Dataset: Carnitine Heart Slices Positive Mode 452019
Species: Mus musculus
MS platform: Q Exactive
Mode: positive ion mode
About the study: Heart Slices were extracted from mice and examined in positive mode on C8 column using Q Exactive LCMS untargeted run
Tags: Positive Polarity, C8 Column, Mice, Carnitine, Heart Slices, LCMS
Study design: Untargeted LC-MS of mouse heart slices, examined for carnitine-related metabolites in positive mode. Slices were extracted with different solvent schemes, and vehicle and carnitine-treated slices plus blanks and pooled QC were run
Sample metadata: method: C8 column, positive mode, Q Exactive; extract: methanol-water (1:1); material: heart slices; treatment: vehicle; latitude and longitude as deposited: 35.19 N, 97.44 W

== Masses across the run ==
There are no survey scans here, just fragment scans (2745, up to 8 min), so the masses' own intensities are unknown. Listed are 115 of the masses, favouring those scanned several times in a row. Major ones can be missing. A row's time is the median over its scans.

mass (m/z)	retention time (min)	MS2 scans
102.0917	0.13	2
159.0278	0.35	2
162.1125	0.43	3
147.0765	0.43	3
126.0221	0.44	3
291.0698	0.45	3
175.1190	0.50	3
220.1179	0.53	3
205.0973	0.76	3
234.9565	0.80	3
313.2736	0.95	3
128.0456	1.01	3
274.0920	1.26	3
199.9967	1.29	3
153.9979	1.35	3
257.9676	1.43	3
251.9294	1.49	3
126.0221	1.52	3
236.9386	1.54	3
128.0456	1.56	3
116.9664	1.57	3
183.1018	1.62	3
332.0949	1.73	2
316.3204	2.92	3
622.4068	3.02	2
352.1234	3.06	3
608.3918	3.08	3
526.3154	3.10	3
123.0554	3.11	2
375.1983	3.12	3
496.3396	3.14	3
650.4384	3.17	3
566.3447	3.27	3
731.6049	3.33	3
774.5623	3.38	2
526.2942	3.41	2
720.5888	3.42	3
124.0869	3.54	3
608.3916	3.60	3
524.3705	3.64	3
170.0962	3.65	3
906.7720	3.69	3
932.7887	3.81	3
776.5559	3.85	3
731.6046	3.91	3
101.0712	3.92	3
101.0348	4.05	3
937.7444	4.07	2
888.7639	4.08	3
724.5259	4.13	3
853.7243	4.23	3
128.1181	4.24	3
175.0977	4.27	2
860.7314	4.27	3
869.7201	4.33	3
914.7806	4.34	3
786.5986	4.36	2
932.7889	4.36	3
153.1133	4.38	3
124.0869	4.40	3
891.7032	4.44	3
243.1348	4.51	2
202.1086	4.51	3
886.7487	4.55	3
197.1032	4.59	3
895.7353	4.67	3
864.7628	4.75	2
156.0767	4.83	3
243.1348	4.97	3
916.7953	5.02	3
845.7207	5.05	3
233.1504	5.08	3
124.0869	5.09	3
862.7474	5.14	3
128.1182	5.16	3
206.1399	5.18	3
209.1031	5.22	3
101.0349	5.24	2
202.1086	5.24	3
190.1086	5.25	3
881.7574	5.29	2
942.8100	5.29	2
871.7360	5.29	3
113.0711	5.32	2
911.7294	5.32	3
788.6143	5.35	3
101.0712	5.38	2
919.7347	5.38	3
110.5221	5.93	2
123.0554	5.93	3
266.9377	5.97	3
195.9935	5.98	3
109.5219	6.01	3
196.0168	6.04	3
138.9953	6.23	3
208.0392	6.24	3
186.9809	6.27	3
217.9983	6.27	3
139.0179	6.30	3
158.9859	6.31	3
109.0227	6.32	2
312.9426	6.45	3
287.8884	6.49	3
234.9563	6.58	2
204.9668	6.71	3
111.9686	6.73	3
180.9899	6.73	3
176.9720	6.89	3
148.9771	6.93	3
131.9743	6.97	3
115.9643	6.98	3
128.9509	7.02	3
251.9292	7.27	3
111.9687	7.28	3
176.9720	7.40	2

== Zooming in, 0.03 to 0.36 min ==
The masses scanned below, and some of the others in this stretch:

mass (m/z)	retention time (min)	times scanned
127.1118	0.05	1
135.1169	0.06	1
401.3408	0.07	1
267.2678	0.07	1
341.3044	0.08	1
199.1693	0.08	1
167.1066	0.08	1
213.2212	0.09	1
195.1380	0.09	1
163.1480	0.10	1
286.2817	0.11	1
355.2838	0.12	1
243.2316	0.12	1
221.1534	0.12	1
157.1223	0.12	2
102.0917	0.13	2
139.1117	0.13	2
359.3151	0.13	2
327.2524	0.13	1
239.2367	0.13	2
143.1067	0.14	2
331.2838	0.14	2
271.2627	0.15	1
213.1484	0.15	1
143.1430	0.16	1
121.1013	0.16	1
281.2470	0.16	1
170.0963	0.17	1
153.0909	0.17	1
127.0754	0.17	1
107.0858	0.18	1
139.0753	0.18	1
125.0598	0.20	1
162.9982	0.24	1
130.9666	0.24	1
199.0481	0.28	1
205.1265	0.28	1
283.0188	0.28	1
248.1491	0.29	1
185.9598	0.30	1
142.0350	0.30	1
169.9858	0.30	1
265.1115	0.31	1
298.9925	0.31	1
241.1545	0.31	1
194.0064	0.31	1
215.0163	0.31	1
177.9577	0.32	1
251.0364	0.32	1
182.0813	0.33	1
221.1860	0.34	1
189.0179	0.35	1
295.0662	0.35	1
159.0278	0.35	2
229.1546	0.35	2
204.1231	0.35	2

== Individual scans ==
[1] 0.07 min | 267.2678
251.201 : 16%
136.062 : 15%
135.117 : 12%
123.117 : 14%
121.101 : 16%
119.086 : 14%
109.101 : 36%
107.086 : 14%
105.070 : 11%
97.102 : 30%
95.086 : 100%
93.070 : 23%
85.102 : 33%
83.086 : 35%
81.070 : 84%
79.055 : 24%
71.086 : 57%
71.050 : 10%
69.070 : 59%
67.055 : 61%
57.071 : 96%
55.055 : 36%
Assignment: The ion is C18H35O+. Likely class: Fatty Acyls.
Peak formulas, by exact mass:
55.055 C4H7+
57.071 C4H9+
67.055 C5H7+
69.070 C5H9+
71.050 C4H7O+
71.086 C5H11+
79.055 C6H7+
81.070 C6H9+
83.086 C6H11+
85.102 C6H13+
93.070 C7H9+
95.086 C7H11+
97.102 C7H13+
107.086 C8H11+
109.101 C8H13+
121.101 C9H13+
123.117 C9H15+
135.117 C10H15+

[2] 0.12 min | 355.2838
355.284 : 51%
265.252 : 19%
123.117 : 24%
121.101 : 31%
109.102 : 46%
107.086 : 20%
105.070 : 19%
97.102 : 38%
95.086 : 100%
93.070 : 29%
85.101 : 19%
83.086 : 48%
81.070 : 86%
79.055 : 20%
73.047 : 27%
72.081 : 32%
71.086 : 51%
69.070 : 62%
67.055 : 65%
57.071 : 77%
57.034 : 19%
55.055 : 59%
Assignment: The ion is C21H39O4+.
Peak formulas, by exact mass:
55.055 C4H7+
57.034 C3H5O+
57.071 C4H9+
67.055 C5H7+
69.070 C5H9+
71.086 C5H11+
79.055 C6H7+
81.070 C6H9+
83.086 C6H11+
85.101 C6H13+
93.070 C7H9+
95.086 C7H11+
97.102 C7H13+
105.070 C8H9+
107.086 C8H11+
109.102 C8H13+
121.101 C9H13+
123.117 C9H15+
355.284 precursor

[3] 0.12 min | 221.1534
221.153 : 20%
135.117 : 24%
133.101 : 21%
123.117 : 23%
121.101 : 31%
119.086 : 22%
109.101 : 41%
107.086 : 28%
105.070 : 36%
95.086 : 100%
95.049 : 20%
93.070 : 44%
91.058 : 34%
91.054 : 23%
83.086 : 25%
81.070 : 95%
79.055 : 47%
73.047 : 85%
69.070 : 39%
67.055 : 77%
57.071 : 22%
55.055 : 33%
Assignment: The ion is C14H21O2+.
Peak formulas, by exact mass:
55.055 C4H7+
57.071 C4H9+
67.055 C5H7+
69.070 C5H9+
79.055 C6H7+
81.070 C6H9+
83.086 C6H11+
91.054 C7H7+
93.070 C7H9+
95.049 C6H7O+
95.086 C7H11+
105.070 C8H9+
107.086 C8H11+
109.101 C8H13+
119.086 C9H11+
121.101 C9H13+
123.117 C9H15+ (C5H6O2 lost)
133.101 C10H13+ (C4H8O2 lost)
135.117 C10H15+ (C4H6O2 lost)
221.153 precursor

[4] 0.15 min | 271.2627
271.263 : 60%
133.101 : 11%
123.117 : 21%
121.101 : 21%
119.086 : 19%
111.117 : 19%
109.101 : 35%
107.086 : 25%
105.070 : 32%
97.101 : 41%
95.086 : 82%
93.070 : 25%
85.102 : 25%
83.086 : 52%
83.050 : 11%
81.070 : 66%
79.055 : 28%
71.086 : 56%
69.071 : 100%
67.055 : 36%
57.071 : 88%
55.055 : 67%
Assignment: C17H35O2+; most likely C17H34O2 as [M+H]+. No structure assigned. Likely class: Fatty Acyls.
Peak formulas, by exact mass:
55.055 C4H7+
57.071 C4H9+
67.055 C5H7+
69.071 C5H9+
71.086 C5H11+
79.055 C6H7+
81.070 C6H9+
83.050 C5H7O+
83.086 C6H11+
85.102 C6H13+
93.070 C7H9+
95.086 C7H11+
97.101 C7H13+
107.086 C8H11+
109.101 C8H13+
111.117 C8H15+
121.101 C9H13+
123.117 C9H15+
271.263 precursor

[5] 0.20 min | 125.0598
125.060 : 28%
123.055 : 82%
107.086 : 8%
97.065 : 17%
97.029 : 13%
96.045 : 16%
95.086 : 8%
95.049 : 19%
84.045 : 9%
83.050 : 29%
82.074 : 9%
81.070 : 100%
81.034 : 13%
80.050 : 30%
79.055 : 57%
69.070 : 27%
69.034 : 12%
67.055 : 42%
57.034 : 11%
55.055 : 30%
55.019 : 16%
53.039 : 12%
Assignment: C7H9O2+; most likely C7H8O2 as [M+H]+. No structure assigned.
Chance of each structure for C7H8O2 [M+H]+:
Gastrodigenin, OCc1ccc(O)cc1 (8%)
Methylhydroquinone, Cc1cc(O)ccc1O (7%)
3-hydroxybenzyl alcohol, OCc1cccc(O)c1 (4%)
Salicyl alcohol, OCc1ccccc1O (3%)
other (78%)
Peak formulas, by exact mass:
53.039 C4H5+ (C3H4O2 lost)
55.019 C3H3O+ (C4H6O lost)
55.055 C4H7+ (C3H2O2 lost)
57.034 C3H5O+ (C4H4O lost)
67.055 C5H7+ (C2H2O2 lost)
69.034 C4H5O+ (C3H4O lost)
69.070 C5H9+ (C2O2 lost)
79.055 C6H7+ (CH2O2 lost)
81.034 C5H5O+ (C2H4O lost)
81.070 C6H9+ (CO2 lost)
83.050 C5H7O+ (C2H2O lost)
95.049 C6H7O+ (CH2O lost)
97.029 C5H5O2+ (C2H4 lost)
97.065 C6H9O+ (CO lost)
125.060 precursor

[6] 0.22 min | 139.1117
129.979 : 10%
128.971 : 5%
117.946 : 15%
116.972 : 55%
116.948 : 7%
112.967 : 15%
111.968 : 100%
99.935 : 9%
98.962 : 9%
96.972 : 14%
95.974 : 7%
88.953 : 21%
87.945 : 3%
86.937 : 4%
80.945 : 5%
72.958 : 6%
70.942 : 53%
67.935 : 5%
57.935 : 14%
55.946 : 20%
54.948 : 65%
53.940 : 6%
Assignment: Likely inorganic or metal-containing ion.

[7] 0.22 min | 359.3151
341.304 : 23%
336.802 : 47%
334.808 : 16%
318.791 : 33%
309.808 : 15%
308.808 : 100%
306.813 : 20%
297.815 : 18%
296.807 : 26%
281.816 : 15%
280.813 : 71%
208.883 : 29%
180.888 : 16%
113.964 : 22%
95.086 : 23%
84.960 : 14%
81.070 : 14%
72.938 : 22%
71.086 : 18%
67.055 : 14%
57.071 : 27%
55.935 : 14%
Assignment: The ion is C21H43O4+. Much of the strong signal is not assigned to this ion.

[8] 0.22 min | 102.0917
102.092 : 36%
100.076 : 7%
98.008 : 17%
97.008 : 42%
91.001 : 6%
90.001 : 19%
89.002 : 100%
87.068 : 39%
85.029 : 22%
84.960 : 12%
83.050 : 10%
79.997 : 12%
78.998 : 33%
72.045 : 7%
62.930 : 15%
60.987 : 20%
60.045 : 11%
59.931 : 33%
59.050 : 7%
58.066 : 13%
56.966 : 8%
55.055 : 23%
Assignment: Best ion formula, uncertain: C5H12NO+. Much of the strong signal is not assigned to this ion.

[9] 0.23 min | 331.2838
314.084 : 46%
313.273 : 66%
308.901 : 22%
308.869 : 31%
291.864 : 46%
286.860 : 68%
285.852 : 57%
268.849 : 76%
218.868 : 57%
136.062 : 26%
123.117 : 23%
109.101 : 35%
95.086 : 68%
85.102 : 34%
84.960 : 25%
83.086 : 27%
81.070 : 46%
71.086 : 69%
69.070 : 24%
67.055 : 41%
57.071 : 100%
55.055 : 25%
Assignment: A weak lead: MG 16:0, C19H38O4, [M+H]+.
Peak formulas, by exact mass:
55.055 C4H7+
57.071 C4H9+
67.055 C5H7+
69.070 C5H9+
71.086 C5H11+
81.070 C6H9+
83.086 C6H11+
85.102 C6H13+
95.086 C7H11+
109.101 C8H13+
123.117 C9H15+
313.273 C19H37O3+ (H2O lost)

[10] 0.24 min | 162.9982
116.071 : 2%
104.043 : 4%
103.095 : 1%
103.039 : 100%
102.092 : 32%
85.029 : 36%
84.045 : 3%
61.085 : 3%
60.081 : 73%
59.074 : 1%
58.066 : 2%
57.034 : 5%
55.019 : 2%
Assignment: Likely inorganic or metal-containing ion. This scan alone may not settle the call.

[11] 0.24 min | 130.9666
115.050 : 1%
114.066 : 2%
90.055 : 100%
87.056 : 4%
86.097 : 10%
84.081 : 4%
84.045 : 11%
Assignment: Likely iron adduct ion: FeC2H5NO2+. This scan alone may not settle the call.

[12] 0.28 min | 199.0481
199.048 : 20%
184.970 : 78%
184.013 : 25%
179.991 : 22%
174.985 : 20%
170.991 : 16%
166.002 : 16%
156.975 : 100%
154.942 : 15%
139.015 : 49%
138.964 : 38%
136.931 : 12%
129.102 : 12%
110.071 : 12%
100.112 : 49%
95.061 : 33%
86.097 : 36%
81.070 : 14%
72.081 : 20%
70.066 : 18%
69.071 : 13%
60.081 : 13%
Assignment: Fragments with one fitting formula: 110.071 C5H8N3+, 95.061 C5H7N2+, 60.081 C3H10N+. Formula: undetermined. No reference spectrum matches.

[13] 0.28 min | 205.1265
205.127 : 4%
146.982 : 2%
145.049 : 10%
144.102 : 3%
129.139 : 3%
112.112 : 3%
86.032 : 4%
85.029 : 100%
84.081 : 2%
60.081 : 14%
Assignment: The ion is C9H18NO4+. Likely class: Carboxylic acids and derivatives. What was isolated is the M+1 isotope of that ion.

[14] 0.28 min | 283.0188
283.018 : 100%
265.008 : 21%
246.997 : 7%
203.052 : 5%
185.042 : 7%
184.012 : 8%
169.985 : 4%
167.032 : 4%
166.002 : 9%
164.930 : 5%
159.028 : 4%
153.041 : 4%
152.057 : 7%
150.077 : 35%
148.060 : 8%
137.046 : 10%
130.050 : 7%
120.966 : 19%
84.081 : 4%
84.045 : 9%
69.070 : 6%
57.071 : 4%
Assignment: Losses from the precursor: H3PO4 to 185.042, C6H10O5 to 120.966. Fragments with one fitting formula: 69.070 C5H9+, 57.071 C4H9+. Formula: undetermined. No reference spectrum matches.

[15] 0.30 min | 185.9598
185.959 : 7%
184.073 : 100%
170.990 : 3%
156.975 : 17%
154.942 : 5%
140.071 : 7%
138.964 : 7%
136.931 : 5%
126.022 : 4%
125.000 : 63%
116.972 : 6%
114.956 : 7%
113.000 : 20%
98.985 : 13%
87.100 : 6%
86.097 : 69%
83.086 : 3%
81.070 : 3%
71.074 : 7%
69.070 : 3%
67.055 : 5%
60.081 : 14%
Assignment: Likely inorganic or metal-containing ion. This scan alone may not settle the call.

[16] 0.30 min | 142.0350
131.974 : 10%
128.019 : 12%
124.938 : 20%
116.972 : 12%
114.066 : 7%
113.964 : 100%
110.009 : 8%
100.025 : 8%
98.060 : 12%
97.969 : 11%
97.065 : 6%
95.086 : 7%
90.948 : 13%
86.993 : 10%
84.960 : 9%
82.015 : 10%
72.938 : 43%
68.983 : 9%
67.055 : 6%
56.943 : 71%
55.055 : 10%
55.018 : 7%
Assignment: Likely inorganic or metal-containing ion. This scan alone may not settle the call.

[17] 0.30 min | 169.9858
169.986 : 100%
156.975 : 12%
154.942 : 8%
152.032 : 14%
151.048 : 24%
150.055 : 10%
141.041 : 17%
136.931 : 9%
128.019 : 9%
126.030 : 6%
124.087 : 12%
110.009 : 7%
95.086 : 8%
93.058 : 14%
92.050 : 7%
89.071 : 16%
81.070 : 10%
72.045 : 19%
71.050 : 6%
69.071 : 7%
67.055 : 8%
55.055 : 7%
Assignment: Formula: undetermined. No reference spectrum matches.

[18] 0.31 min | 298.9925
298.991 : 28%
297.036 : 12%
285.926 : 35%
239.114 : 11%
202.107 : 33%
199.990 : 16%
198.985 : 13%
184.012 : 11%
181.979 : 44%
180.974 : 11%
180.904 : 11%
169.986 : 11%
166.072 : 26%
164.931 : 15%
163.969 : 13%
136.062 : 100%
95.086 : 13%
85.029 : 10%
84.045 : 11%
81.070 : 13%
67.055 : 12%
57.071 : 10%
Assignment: Fragments with one fitting formula: 95.086 C7H11+, 85.029 C4H5O2+, 84.045 C4H6NO+, 81.070 C6H9+, 67.055 C5H7+, 57.071 C4H9+. Formula: undetermined. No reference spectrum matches.

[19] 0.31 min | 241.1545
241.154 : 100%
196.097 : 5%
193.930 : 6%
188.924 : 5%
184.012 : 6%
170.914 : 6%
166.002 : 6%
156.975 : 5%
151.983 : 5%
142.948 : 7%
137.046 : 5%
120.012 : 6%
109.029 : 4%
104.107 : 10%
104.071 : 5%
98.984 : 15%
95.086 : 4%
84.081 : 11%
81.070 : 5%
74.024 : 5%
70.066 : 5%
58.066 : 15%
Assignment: Best ion formula, uncertain: C12H21N2O3+. This scan alone may not settle the call.
Peak formulas, by exact mass:
58.066 C3H8N+
70.066 C4H8N+
74.024 C2H4NO2+
81.070 C6H9+
84.081 C5H10N+
95.086 C7H11+
104.071 C4H10NO2+
104.107 C5H14NO+
109.029 C6H5O2+
196.097 C10H14NO3+ (C2H7N lost)
241.154 precursor

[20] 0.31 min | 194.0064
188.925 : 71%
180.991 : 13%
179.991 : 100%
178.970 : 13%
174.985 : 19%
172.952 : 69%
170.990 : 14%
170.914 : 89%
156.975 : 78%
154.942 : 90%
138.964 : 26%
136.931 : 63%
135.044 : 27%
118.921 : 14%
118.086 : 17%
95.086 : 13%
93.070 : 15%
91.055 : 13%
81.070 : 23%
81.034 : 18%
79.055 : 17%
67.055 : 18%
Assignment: Formula: undetermined. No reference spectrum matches.

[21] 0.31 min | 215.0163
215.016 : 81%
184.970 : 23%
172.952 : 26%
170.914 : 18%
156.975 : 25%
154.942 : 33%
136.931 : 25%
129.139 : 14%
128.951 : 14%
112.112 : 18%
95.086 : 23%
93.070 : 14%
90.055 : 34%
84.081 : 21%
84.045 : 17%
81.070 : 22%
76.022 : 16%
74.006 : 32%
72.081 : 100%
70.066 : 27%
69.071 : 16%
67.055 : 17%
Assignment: Formula: undetermined. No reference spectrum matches.

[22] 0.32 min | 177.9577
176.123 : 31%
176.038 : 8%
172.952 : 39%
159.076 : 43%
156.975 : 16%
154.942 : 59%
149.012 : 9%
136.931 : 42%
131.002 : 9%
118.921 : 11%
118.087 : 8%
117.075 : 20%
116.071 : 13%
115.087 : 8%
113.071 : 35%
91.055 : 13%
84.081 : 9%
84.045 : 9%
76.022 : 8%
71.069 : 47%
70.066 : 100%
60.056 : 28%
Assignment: Likely inorganic or metal-containing ion. This scan alone may not settle the call.

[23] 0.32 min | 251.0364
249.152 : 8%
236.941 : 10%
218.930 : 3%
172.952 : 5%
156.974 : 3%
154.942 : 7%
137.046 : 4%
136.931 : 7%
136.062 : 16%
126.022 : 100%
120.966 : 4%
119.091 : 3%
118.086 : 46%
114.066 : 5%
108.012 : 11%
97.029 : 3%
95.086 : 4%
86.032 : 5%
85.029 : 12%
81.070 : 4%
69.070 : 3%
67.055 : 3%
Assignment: The ion at 126.022 would be the monomer if this is a proton-bound dimer. Fragments with one fitting formula: 85.029 C4H5O2+. Formula: undetermined. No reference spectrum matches.

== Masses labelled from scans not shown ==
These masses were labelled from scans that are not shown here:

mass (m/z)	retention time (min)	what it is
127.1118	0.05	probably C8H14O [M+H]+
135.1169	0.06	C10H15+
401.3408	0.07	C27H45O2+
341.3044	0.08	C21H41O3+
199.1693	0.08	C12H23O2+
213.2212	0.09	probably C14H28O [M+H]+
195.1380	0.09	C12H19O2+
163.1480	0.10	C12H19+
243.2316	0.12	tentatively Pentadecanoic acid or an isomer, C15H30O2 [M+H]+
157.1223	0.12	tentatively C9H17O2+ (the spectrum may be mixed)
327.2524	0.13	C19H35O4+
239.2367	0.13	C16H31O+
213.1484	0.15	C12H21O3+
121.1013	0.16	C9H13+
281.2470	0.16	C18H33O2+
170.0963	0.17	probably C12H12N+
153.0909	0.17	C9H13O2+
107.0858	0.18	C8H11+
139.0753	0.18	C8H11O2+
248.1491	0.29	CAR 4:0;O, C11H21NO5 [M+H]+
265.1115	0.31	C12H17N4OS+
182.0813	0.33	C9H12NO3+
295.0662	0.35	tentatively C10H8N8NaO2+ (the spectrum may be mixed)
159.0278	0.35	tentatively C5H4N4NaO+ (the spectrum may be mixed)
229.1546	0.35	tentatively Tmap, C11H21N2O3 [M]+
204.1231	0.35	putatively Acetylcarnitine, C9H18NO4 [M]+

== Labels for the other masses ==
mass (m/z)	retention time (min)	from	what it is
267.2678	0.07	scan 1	C18H35O+
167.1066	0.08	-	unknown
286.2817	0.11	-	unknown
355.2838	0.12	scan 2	C21H39O4+
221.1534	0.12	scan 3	C14H21O2+
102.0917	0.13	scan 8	tentatively C5H12NO+ (the spectrum may be mixed)
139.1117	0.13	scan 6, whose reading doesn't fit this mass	unknown
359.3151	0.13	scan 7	probably C21H43O4+ (the spectrum may be mixed)
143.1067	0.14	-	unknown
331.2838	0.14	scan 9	tentatively MG 16:0, C19H38O4 [M+H]+
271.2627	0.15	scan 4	probably C17H34O2 [M+H]+
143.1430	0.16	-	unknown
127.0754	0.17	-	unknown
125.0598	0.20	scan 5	probably C7H8O2 [M+H]+
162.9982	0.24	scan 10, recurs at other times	probably an inorganic or metal-containing ion (perhaps background, or a peak's tail)
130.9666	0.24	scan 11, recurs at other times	probably an iron adduct ion (perhaps background, or a peak's tail)
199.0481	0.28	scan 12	unknown
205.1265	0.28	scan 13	perhaps an isotope peak of C9H18NO4+
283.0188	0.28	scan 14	unknown
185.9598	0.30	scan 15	probably an inorganic or metal-containing ion
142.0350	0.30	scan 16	probably an inorganic or metal-containing ion
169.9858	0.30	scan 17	unknown
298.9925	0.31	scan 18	unknown
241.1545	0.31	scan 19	tentatively C12H21N2O3+
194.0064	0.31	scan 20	unknown
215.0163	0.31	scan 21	unknown
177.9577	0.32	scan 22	probably an inorganic or metal-containing ion
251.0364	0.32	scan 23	unknown
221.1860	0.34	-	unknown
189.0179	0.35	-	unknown